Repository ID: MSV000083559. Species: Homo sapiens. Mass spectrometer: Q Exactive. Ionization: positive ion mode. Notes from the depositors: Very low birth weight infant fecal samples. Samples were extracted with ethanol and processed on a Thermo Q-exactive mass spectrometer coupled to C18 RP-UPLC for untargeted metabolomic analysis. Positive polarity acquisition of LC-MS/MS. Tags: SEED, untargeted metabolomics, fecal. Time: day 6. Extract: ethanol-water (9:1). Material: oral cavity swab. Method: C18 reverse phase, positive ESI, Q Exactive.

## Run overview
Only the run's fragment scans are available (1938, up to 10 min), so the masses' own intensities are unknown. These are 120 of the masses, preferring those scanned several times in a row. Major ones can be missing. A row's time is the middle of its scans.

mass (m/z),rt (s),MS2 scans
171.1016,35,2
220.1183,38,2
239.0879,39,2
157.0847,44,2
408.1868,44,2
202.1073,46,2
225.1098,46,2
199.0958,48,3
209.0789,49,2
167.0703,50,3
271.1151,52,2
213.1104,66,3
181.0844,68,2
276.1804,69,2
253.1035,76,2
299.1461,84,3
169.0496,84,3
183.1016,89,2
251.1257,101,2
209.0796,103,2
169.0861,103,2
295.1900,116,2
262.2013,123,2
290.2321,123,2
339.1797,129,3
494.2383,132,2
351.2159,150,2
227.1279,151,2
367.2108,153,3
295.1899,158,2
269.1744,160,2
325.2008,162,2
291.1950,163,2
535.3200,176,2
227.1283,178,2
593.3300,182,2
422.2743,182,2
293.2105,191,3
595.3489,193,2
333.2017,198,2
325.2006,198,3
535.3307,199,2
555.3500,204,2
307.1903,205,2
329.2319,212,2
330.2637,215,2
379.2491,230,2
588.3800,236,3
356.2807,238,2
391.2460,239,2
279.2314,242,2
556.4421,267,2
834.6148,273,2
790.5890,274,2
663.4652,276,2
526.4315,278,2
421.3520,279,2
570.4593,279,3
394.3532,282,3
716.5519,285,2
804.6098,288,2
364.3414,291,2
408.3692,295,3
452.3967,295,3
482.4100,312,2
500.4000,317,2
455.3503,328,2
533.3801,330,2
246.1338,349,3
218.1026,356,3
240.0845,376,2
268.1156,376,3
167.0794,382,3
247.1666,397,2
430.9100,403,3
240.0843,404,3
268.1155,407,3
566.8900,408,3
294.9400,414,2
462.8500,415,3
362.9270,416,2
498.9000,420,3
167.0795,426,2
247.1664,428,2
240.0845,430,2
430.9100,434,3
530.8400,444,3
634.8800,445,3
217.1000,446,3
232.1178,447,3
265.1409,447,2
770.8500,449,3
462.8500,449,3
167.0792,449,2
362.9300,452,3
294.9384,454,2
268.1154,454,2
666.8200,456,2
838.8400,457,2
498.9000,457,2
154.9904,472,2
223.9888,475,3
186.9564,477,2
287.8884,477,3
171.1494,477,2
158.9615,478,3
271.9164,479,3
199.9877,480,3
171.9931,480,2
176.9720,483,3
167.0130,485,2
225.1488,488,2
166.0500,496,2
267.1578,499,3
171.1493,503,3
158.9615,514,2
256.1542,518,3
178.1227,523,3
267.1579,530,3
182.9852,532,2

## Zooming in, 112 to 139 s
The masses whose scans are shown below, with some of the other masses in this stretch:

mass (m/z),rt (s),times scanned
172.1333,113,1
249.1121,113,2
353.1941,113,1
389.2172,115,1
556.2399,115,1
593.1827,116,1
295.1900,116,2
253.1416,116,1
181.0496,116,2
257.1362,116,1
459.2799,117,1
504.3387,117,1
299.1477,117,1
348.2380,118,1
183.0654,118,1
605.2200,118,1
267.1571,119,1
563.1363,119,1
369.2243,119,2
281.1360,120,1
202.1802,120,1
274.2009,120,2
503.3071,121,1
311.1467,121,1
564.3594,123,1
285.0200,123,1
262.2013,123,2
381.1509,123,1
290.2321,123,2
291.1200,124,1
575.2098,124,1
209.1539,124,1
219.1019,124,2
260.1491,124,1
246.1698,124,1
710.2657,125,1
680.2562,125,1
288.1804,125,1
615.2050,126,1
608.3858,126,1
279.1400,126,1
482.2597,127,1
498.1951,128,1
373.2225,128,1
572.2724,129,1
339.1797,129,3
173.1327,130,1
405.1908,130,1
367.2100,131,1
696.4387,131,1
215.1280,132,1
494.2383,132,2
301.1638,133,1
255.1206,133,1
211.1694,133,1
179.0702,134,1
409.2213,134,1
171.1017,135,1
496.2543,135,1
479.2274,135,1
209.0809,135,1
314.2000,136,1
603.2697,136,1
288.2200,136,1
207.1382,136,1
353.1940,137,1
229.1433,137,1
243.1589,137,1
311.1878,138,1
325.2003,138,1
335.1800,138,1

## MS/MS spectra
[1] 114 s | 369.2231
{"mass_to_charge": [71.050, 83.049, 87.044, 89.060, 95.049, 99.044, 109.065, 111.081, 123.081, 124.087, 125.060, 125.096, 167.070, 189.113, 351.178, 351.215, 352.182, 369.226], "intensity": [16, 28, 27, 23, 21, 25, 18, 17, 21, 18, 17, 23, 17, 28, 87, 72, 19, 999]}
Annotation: Ion C18H34NaO6+, likely [M+Na]+ of C18H34O6; structure open. This scan alone may not settle the call.
Chance of each structure for C18H34O6 [M+Na]+: Phloionic acid, O=C(O)CCCCCCCC(O)C(O)CCCCCCCC(=O)O (0.11); 13-(2,3-dihydroxycyclopentyl)-6,7-dihydroxytridecanoic acid, O=C(O)CCCCC(O)C(O)CCCCCCC1CCC(O)C1O (0.03); none of these (0.86)
Peak assignments: m/z 369.226 C18H34NaO6+ (precursor); m/z 351.215 C18H32NaO5+; m/z 189.113 C9H17O4+; m/z 167.070 C9H11O3+; m/z 125.060 C7H9O2+; m/z 111.081 C7H11O+; m/z 109.065 C7H9O+; m/z 99.044 C5H7O2+; m/z 95.049 C6H7O+; m/z 89.060 C4H9O2+; m/z 87.044 C4H7O2+; m/z 83.049 C5H7O+; m/z 71.050 C4H7O+

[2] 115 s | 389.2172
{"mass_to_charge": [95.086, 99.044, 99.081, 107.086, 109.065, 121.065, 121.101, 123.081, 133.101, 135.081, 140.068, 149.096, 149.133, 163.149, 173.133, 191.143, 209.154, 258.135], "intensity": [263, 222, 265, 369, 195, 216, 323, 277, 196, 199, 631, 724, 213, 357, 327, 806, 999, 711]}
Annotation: Ion C19H33O8+, likely [M+H]+ of C19H32O8; structure open.
Peak assignments: m/z 209.154 C13H21O2+; m/z 191.143 C13H19O+; m/z 173.133 C13H17+; m/z 163.149 C12H19+; m/z 149.133 C11H17+; m/z 149.096 C10H13O+; m/z 133.101 C10H13+; m/z 121.065 C8H9O+; m/z 109.065 C7H9O+; m/z 107.086 C8H11+; m/z 99.081 C6H11O+; m/z 99.044 C5H7O2+; m/z 95.086 C7H11+

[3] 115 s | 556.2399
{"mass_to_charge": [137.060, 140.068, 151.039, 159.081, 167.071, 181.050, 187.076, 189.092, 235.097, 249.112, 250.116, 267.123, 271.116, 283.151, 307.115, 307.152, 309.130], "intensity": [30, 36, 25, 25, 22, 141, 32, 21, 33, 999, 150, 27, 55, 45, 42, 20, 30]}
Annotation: Ion C26H38NO12+, likely [M+NH4]+ of C26H34O12; structure open.
Peak assignments: m/z 249.112 C14H17O4+; m/z 181.050 C9H9O4+

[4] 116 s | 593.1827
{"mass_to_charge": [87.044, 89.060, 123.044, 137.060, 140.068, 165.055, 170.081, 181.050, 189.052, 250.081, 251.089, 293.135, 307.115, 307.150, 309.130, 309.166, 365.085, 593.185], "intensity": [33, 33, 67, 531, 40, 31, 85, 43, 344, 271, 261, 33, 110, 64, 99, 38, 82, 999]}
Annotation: Ion C26H34NaO14+, likely [M+Na]+ of C26H34O14; structure open.
Peak assignments: m/z 593.185 C26H34NaO14+ (precursor); m/z 309.130 C14H22NaO6+; m/z 307.150 C24H19+; m/z 307.115 C14H20NaO6+; m/z 293.135 C14H22NaO5+; m/z 251.089 C11H16NaO5+; m/z 250.081 C11H15NaO5+•; m/z 189.052 C9H10NaO3+; m/z 181.050 C9H9O4+; m/z 165.055 C9H9O3+; m/z 137.060 C8H9O2+; m/z 123.044 C7H7O2+; m/z 89.060 C4H9O2+; m/z 87.044 C4H7O2+

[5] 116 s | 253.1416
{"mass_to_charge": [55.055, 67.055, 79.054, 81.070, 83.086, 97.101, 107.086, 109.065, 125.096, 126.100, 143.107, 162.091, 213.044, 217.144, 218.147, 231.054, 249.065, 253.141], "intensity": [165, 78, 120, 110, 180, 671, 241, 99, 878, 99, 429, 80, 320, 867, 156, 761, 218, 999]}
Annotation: Low-mass fragments fit 107.086 C8H11+, 97.101 C7H13+, 83.086 C6H11+, 81.070 C6H9+, 67.055 C5H7+, 55.055 C4H7+.

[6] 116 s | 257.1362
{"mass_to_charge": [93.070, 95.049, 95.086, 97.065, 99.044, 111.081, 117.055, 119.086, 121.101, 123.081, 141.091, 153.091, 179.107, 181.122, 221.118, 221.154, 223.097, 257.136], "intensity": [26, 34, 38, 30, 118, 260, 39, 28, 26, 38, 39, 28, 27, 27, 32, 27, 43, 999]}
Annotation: Low-mass fragments fit 119.086 C9H11+, 117.055 C5H9O3+, 95.086 C7H11+, 93.070 C7H9+.

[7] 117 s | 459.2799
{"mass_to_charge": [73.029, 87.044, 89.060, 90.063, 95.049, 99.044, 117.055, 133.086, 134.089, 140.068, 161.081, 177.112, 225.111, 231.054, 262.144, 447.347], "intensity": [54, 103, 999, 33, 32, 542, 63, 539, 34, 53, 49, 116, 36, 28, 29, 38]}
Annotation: [M+H]+ of C20H42O11, probably decaethylene glycol, OCCOCCOCCOCCOCCOCCOCCOCCOCCOCCO.
Chance of each structure for C20H42O11 [M+H]+: decaethylene glycol, OCCOCCOCCOCCOCCOCCOCCOCCOCCOCCO (0.75); none of these (0.25)
Peak assignments: m/z 177.112 C8H17O4+ (piece *CCOCCOCCOCCO); m/z 161.081 C7H13O4+; m/z 133.086 C6H13O3+ (piece *CCOCCOCCO); m/z 117.055 C5H9O3+; m/z 99.044 C5H7O2+; m/z 89.060 C4H9O2+ (piece *CCOCCO); m/z 87.044 C4H7O2+; m/z 73.029 C3H5O2+

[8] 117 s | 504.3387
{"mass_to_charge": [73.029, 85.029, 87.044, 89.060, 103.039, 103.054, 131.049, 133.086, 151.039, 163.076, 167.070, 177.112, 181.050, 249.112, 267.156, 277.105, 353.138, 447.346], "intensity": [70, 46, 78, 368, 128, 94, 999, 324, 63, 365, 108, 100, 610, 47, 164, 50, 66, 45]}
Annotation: Ion C22H50NO11+, likely [M+NH4]+ of C22H46O11; structure open. Class: Organooxygen compounds.
Chance of each structure for C22H46O11 [M+NH4]+: CCOCCOCCOCCOCCOCCOCCOCCOCCOCCOCCO (0.09); OCCOCCOCCOCCOCCCCOCCOCCOCCOCCOCCO (0.06); none of these (0.85)
Peak assignments: m/z 249.112 C14H17O4+; m/z 181.050 C9H9O4+; m/z 177.112 C8H17O4+; m/z 167.070 C9H11O3+; m/z 163.076 C10H11O2+; m/z 151.039 C8H7O3+; m/z 133.086 C6H13O3+; m/z 131.049 C9H7O+; m/z 103.054 C8H7+; m/z 103.039 C4H7O3+; m/z 89.060 C4H9O2+; m/z 87.044 C4H7O2+; m/z 85.029 C4H5O2+; m/z 73.029 C3H5O2+

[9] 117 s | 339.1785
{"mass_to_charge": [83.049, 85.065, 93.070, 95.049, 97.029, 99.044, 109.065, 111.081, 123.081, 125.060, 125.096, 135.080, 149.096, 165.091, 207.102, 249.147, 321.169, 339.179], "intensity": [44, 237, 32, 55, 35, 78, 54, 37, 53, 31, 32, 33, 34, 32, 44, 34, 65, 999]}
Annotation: Tentative composition C18H27O6+. This scan alone may not settle the call.
Peak assignments: m/z 339.179 C18H27O6+ (precursor); m/z 321.169 C18H25O5+; m/z 207.102 C12H15O3+; m/z 165.091 C10H13O2+; m/z 149.096 C10H13O+; m/z 125.060 C7H9O2+; m/z 111.081 C7H11O+; m/z 109.065 C7H9O+; m/z 99.044 C5H7O2+; m/z 97.029 C5H5O2+; m/z 95.049 C6H7O+; m/z 93.070 C7H9+; m/z 85.065 C5H9O+; m/z 83.049 C5H7O+

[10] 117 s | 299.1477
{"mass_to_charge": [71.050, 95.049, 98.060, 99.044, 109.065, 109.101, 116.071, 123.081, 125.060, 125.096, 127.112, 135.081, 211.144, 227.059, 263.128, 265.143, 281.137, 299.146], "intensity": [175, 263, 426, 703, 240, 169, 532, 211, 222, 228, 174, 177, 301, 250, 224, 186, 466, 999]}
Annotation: Losses from the precursor: H2O to 281.137, 2 H2O to 263.128. Low-mass fragments fit 116.071 C5H10NO2+, 109.101 C8H13+, 71.050 C4H7O+.

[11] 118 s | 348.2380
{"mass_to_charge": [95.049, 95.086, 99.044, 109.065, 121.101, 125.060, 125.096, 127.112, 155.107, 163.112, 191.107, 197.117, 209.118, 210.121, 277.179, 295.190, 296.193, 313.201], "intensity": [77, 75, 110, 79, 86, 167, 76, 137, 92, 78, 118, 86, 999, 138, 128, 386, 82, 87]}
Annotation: Ion C17H34NO6+, likely [M+NH4]+ of C17H30O6; structure open. Much of the strong signal is not assigned to this ion.

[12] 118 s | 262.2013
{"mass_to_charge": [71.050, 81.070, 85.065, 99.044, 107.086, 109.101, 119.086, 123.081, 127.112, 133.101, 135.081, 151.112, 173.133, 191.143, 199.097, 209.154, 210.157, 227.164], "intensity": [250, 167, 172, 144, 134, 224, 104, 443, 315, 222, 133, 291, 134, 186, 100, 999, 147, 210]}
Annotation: Ion C13H28NO4+, likely [M+NH4]+ of C13H24O4; structure open.
Peak assignments: m/z 227.164 C13H23O3+; m/z 209.154 C13H21O2+; m/z 191.143 C13H19O+; m/z 173.133 C13H17+; m/z 151.112 C10H15O+; m/z 133.101 C10H13+; m/z 127.112 C8H15O+; m/z 119.086 C9H11+; m/z 109.101 C8H13+; m/z 107.086 C8H11+; m/z 99.044 C5H7O2+; m/z 85.065 C5H9O+; m/z 81.070 C6H9+; m/z 71.050 C4H7O+

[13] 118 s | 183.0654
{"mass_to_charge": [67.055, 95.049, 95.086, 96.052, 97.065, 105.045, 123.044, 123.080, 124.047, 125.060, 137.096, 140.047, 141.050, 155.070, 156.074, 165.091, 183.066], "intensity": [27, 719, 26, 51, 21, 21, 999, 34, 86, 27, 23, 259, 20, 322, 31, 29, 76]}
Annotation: Ion C9H11O4+, likely [M+H]+ of C9H10O4; structure open.
Chance of each structure for C9H10O4 [M+H]+: Syringaldehyde, COc1cc(C=O)cc(OC)c1O (0.29); 5-hydroxy-2,4-dimethoxybenzaldehyde, COc1cc(OC)c(C=O)cc1O (0.03); 4-hydroxy-2,5-dimethoxybenzaldehyde, COc1cc(C=O)c(OC)cc1O (0.03); none of these (0.65)
Peak assignments: m/z 183.066 C9H11O4+ (precursor); m/z 155.070 C8H11O3+; m/z 140.047 C7H8O3+•; m/z 123.044 C7H7O2+; m/z 95.049 C6H7O+

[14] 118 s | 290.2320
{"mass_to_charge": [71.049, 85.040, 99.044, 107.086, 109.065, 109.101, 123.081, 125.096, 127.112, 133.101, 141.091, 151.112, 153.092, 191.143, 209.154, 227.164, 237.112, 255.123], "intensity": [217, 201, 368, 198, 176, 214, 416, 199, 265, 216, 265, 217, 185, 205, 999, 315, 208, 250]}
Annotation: Ion C15H32NO4+, likely [M+NH4]+ of C15H28O4; structure open.
Peak assignments: m/z 227.164 C13H23O3+; m/z 209.154 C13H21O2+; m/z 191.143 C13H19O+; m/z 153.092 C9H13O2+; m/z 151.112 C10H15O+; m/z 141.091 C8H13O2+; m/z 133.101 C10H13+; m/z 127.112 C8H15O+; m/z 109.101 C8H13+; m/z 109.065 C7H9O+; m/z 107.086 C8H11+; m/z 99.044 C5H7O2+; m/z 71.049 C4H7O+

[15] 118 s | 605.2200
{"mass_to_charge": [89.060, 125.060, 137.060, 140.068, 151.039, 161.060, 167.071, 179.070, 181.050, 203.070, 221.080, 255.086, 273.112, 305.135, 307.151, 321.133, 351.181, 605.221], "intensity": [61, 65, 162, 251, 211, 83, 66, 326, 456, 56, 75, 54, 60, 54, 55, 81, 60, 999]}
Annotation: Tentatively Lyoniresinol 9'-glucoside, COc1cc(C2c3c(cc(OC)c(O)c3OC)CC(CO)C2COC2OC(CO)C(O)C(O)C2O)cc(OC)c1O or a related isomer (C28H38O13, [M+Na]+).
Chance of each structure for C28H38O13 [M+Na]+: Lyoniresinol 9'-glucoside, COc1cc(C2c3c(cc(OC)c(O)c3OC)CC(CO)C2COC2OC(CO)C(O)C(O)C2O)cc(OC)c1O (0.49); COc1cc(C2c3c(cc(OC)c(O)c3OC)CC(CO)C2C2(OC)OC(CO)C(O)C(O)C2O)cc(OC)c1O (0.11); Lyoniresinol 9-glucoside, COc1cc(C2c3c(cc(OC)c(O)c3OC)CC(COC3OC(CO)C(O)C(O)C3O)C2CO)cc(OC)c1O (0.07); none of these (0.33)
Peak assignments: m/z 605.221 C28H38NaO13+ (precursor); m/z 351.181 C19H27O6+; m/z 307.151 C15H24NaO5+; m/z 305.135 C15H22NaO5+; m/z 273.112 C16H17O4+; m/z 255.086 C12H15O6+; m/z 203.070 C12H11O3+; m/z 181.050 C9H9O4+; m/z 179.070 C10H11O3+; m/z 167.071 C9H11O3+; m/z 161.060 C10H9O2+; m/z 151.039 C8H7O3+; m/z 137.060 C8H9O2+; m/z 125.060 C7H9O2+; m/z 89.060 C4H9O2+

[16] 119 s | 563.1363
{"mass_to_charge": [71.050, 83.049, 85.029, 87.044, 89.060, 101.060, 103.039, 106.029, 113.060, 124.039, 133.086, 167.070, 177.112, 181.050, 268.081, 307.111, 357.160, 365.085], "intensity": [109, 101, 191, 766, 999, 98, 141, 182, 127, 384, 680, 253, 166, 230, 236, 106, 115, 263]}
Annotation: Ion C24H28NaO14+, likely [M+Na]+ of C24H28O14; structure open. Class: Tannins.
Chance of each structure for C24H28O14 [M+Na]+: COc1cc(C(=O)OCC2OC(Oc3c(OC)cc(C(=O)O)cc3OC)C(O)C(O)C2O)cc(OC)c1O (0.50); COc1cc(C(=O)OCC2OC(OC(=O)c3cc(OC)c(O)c(OC)c3)C(O)C(O)C2O)cc(OC)c1O (0.11); none of these (0.39)
Peak assignments: m/z 181.050 C9H9O4+; m/z 177.112 C8H17O4+; m/z 167.070 C9H11O3+; m/z 133.086 C6H13O3+; m/z 113.060 C6H9O2+; m/z 103.039 C4H7O3+; m/z 101.060 C5H9O2+; m/z 89.060 C4H9O2+; m/z 87.044 C4H7O2+; m/z 85.029 C4H5O2+; m/z 83.049 C5H7O+; m/z 71.050 C4H7O+

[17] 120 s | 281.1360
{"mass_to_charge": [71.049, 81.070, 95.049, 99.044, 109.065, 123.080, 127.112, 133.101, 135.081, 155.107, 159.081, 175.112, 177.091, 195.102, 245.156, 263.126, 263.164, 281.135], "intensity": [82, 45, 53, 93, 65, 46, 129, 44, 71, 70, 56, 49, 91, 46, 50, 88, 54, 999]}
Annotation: Ion C13H22NaO5+, likely [M+Na]+ of C13H22O5; structure open.
Peak assignments: m/z 281.135 C13H22NaO5+ (precursor); m/z 263.126 C13H20NaO4+; m/z 195.102 C11H15O3+; m/z 177.091 C11H13O2+; m/z 175.112 C12H15O+; m/z 159.081 C11H11O+; m/z 155.107 C9H15O2+; m/z 133.101 C10H13+; m/z 127.112 C8H15O+; m/z 109.065 C7H9O+; m/z 99.044 C5H7O2+; m/z 95.049 C6H7O+; m/z 81.070 C6H9+; m/z 71.049 C4H7O+

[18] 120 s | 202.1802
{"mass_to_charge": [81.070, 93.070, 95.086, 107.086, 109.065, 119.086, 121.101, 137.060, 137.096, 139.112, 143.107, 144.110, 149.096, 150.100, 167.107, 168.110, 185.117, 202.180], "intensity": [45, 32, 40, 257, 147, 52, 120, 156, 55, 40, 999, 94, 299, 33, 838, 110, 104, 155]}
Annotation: Tentatively Hexanoylcholine, CCCCCC(=O)OCC[N+](C)(C)C (C11H24NO2, [M]+).
Chance of each structure for C11H24NO2 [M]+: Hexanoylcholine, CCCCCC(=O)OCC[N+](C)(C)C (0.70); none of these (0.30)
Peak assignments: m/z 202.180 C11H24NO2+ (precursor); m/z 143.107 C8H15O2+; m/z 139.112 C9H15O+; m/z 109.065 C7H9O+; m/z 107.086 C8H11+; m/z 95.086 C7H11+; m/z 81.070 C6H9+

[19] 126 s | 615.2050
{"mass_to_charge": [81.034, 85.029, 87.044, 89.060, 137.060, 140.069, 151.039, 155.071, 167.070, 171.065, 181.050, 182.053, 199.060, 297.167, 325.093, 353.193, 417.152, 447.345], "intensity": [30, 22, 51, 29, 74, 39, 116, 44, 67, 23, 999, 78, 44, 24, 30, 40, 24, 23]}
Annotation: Ion C31H35O13+, likely [M+H]+ of C31H34O13; structure open. Class: Tannins.
Peak assignments: m/z 353.193 C26H25O+; m/z 199.060 C9H11O5+; m/z 181.050 C9H9O4+; m/z 167.070 C9H11O3+; m/z 155.071 C8H11O3+; m/z 151.039 C8H7O3+; m/z 137.060 C8H9O2+; m/z 87.044 C4H7O2+

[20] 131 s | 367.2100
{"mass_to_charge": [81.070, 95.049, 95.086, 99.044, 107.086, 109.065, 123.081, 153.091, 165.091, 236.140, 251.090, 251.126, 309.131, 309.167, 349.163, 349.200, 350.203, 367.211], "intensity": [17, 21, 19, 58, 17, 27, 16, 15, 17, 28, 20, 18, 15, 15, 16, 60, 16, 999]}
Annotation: Ion C18H32NaO6+, likely [M+Na]+ of C18H32O6; structure open.
Peak assignments: m/z 367.211 C18H32NaO6+ (precursor); m/z 349.200 C18H30NaO5+; m/z 309.167 C15H26NaO5+; m/z 309.131 C14H22NaO6+; m/z 251.126 C12H20NaO4+; m/z 251.090 C11H16NaO5+; m/z 165.091 C10H13O2+; m/z 153.091 C9H13O2+; m/z 109.065 C7H9O+; m/z 107.086 C8H11+; m/z 99.044 C5H7O2+; m/z 95.086 C7H11+; m/z 95.049 C6H7O+; m/z 81.070 C6H9+

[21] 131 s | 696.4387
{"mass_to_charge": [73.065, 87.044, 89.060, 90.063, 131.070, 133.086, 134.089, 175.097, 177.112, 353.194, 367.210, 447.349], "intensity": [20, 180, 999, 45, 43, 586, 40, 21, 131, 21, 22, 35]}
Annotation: [M+NH4]+ of C30H62O16, probably HO-PEG15-OH, OCCOCCOCCOCCOCCOCCOCCOCCOCCOCCOCCOCCOCCOCCOCCO. Class: Organooxygen compounds.
Chance of each structure for C30H62O16 [M+NH4]+: HO-PEG15-OH, OCCOCCOCCOCCOCCOCCOCCOCCOCCOCCOCCOCCOCCOCCOCCO (0.89); none of these (0.11)
Peak assignments: m/z 177.112 C8H17O4+ (piece *CCOCCOCCOCCO); m/z 133.086 C6H13O3+ (piece *CCOCCOCCO); m/z 131.070 C6H11O3+; m/z 89.060 C4H9O2+ (piece *CCOCCO); m/z 87.044 C4H7O2+

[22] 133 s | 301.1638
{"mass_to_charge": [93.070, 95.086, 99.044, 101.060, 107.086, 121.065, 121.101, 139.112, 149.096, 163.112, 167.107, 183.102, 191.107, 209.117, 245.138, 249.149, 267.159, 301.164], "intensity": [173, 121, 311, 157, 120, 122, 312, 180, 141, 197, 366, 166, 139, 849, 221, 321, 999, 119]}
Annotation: Ion formula C15H25O6+; adduct and structure open.
Peak assignments: m/z 301.164 C15H25O6+ (precursor); m/z 245.138 C12H21O5+; m/z 209.117 C12H17O3+; m/z 191.107 C12H15O2+; m/z 183.102 C10H15O3+; m/z 167.107 C10H15O2+; m/z 163.112 C11H15O+; m/z 149.096 C10H13O+; m/z 139.112 C9H15O+; m/z 121.065 C8H9O+; m/z 107.086 C8H11+; m/z 101.060 C5H9O2+; m/z 99.044 C5H7O2+; m/z 95.086 C7H11+; m/z 93.070 C7H9+

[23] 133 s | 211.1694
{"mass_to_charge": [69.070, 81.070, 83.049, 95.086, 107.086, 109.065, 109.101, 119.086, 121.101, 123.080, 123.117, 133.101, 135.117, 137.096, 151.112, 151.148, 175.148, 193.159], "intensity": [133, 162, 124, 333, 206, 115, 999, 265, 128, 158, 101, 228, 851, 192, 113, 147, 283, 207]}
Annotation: Ion C13H23O2+, likely [M+H]+ of C13H22O2; structure open.
Peak assignments: m/z 193.159 C13H21O+; m/z 175.148 C13H19+; m/z 151.148 C11H19+; m/z 151.112 C10H15O+; m/z 137.096 C9H13O+; m/z 135.117 C10H15+; m/z 133.101 C10H13+; m/z 123.117 C9H15+; m/z 109.101 C8H13+; m/z 109.065 C7H9O+; m/z 107.086 C8H11+; m/z 95.086 C7H11+; m/z 83.049 C5H7O+; m/z 81.070 C6H9+; m/z 69.070 C5H9+

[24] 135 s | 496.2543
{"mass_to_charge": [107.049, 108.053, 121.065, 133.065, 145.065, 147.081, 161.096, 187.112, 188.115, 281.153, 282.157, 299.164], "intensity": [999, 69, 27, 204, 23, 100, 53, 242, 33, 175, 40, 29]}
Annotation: Tentatively OCC1OC(OC(CCc2ccc(O)cc2)CC(O)CCc2ccc(O)cc2)C(O)C(O)C1O or a related isomer (C25H34O9, [M+NH4]+).
Peak assignments: m/z 187.112 C13H15O+; m/z 161.096 C11H13O+; m/z 147.081 C10H11O+; m/z 133.065 C9H9O+; m/z 107.049 C7H7O+

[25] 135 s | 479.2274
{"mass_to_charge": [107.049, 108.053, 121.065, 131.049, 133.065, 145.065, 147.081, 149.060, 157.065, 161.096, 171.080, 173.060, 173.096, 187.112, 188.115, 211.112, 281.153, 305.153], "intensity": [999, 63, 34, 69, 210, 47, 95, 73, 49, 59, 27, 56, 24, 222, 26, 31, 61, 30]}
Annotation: Comes out with scan 24, and the two masses fit one molecule, C25H34O9, as [M+NH4]+ there and [M+H]+ here. Tentatively OCC1OC(OC(CCc2ccc(O)cc2)CC(O)CCc2ccc(O)cc2)C(O)C(O)C1O or a related isomer (C25H34O9, [M+H]+).
Peak assignments: m/z 281.153 C19H21O2+; m/z 187.112 C13H15O+; m/z 173.060 C11H9O2+; m/z 161.096 C11H13O+; m/z 157.065 C11H9O+; m/z 149.060 C9H9O2+; m/z 147.081 C10H11O+; m/z 145.065 C10H9O+; m/z 133.065 C9H9O+; m/z 131.049 C9H7O+; m/z 107.049 C7H7O+

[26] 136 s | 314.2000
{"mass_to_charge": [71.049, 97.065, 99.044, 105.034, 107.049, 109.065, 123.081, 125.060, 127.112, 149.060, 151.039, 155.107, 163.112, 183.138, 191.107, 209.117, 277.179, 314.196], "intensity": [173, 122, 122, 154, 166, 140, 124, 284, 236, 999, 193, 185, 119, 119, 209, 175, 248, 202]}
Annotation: Not annotated.

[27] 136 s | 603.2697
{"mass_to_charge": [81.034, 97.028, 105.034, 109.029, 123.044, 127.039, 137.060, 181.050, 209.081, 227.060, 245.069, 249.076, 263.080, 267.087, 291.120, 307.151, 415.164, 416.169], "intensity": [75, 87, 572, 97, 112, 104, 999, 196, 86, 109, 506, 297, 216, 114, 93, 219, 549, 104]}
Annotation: Low-mass fragments fit 81.034 C5H5O+.

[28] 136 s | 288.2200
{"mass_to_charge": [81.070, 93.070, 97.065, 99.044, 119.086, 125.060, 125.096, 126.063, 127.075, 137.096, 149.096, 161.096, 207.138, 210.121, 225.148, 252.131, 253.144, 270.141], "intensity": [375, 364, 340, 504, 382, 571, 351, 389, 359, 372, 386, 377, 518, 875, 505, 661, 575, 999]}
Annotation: Low-mass fragments fit 81.070 C6H9+.

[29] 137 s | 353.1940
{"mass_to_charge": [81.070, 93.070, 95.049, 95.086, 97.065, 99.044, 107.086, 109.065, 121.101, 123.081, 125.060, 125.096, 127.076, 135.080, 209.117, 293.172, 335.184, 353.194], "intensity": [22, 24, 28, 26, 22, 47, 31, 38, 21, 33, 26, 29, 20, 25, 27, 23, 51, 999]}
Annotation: Ion C17H30NaO6+, likely [M+Na]+ of C17H30O6; structure open. This scan alone may not settle the call.
Peak assignments: m/z 353.194 C17H30NaO6+ (precursor); m/z 335.184 C17H28NaO5+; m/z 293.172 C15H26NaO4+; m/z 209.117 C12H17O3+; m/z 127.076 C7H11O2+; m/z 125.060 C7H9O2+; m/z 109.065 C7H9O+; m/z 107.086 C8H11+; m/z 99.044 C5H7O2+; m/z 97.065 C6H9O+; m/z 95.086 C7H11+; m/z 95.049 C6H7O+; m/z 93.070 C7H9+; m/z 81.070 C6H9+

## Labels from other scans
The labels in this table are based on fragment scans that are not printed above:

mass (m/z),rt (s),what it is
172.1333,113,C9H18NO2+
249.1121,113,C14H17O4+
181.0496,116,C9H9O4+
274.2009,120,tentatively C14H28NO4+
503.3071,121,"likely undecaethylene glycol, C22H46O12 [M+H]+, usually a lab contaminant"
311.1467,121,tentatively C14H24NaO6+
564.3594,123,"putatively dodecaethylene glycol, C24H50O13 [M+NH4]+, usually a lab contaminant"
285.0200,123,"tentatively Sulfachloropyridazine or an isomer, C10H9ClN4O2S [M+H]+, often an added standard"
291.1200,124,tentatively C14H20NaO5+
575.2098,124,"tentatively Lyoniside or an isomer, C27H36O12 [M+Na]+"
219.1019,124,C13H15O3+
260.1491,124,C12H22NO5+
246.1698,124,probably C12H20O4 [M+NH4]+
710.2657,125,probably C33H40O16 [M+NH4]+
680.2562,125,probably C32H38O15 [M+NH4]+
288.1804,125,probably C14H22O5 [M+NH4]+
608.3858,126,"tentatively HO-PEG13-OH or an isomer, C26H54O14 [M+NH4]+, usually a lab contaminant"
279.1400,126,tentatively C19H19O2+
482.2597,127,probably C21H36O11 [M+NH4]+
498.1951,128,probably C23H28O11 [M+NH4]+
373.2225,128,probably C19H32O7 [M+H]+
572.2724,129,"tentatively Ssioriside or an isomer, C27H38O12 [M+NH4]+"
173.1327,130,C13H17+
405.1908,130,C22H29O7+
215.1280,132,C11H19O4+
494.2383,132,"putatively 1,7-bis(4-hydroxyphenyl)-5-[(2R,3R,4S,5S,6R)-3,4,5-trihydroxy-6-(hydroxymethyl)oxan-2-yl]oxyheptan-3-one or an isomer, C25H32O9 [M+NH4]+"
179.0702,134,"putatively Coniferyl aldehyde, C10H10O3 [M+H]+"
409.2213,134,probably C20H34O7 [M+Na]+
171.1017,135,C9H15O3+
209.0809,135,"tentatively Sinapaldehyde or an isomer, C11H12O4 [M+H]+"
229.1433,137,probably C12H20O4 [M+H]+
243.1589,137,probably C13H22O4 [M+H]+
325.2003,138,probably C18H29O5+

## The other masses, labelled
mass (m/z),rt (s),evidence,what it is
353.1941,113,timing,probably [M+Na]+ of the molecule that gives 348.2380 (C17H30O6)
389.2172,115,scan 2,probably C19H32O8 [M+H]+
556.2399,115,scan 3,probably C26H34O12 [M+NH4]+
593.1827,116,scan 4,probably C26H34O14 [M+Na]+
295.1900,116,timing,probably [M+H-2H2O]+ of the molecule that gives 348.2380 (C17H30O6)
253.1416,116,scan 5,unlabelled
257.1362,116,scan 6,unlabelled
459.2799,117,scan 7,"likely decaethylene glycol, C20H42O11 [M+H]+, usually a lab contaminant"
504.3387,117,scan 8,probably C22H46O11 [M+NH4]+
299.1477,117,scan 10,unlabelled
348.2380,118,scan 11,probably C17H30O6 [M+NH4]+ (the spectrum may be mixed)
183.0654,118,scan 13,probably C9H10O4 [M+H]+
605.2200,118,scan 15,"tentatively Lyoniresinol 9'-glucoside or an isomer, C28H38O13 [M+Na]+"
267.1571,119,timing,probably [M+Na]+ of the molecule that gives 262.2013 (C13H24O4)
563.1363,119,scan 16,probably C24H28O14 [M+Na]+
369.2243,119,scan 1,probably C18H34O6 [M+Na]+
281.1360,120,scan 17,probably C13H22O5 [M+Na]+
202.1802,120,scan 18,"tentatively Hexanoylcholine, C11H24NO2 [M]+"
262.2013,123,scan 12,probably C13H24O4 [M+NH4]+
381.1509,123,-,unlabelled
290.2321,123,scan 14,probably C15H28O4 [M+NH4]+
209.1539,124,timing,probably [M+H-2H2O]+ of the molecule that gives 262.2013 (C13H24O4)
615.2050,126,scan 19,probably C31H34O13 [M+H]+
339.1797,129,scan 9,tentatively C18H27O6+
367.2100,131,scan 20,probably C18H32O6 [M+Na]+
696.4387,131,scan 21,"likely HO-PEG15-OH, C30H62O16 [M+NH4]+, usually a lab contaminant"
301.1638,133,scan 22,C15H25O6+
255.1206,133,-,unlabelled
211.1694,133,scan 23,probably C13H22O2 [M+H]+
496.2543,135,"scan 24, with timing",probably [M+NH4]+ of the molecule that gives 479.2274 (C25H34O9)
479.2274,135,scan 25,"tentatively OCC1OC(OC(CCc2ccc(O)cc2)CC(O)CCc2ccc(O)cc2)C(O)C(O)C1O or an isomer, C25H34O9 [M+H]+"
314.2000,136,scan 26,unlabelled
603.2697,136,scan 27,unlabelled
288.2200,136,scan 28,unlabelled
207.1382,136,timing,probably [M+H-2H2O]+ of the molecule that gives 243.1589 (C13H22O4)
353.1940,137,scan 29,probably C17H30O6 [M+Na]+
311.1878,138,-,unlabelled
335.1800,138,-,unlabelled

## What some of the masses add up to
- At 118 s, 3 masses probably come from one molecule, C17H30O6: 348.2380 [M+NH4]+, 353.1941 [M+Na]+ and 295.1900 [M+H-2H2O]+.
- At 123 s, 3 masses probably come from one molecule, C13H24O4: 262.2013 [M+NH4]+, 267.1571 [M+Na]+ and 209.1539 [M+H-2H2O]+.
- At 135 s, 2 masses probably come from one molecule, tentatively OCC1OC(OC(CCc2ccc(O)cc2)CC(O)CCc2ccc(O)cc2)C(O)C(O)C1O or an isomer (C25H34O9): 479.2274 [M+H]+ and 496.2543 [M+NH4]+.
- At 137 s, 2 masses probably come from one molecule, C13H22O4: 243.1589 [M+H]+ and 207.1382 [M+H-2H2O]+.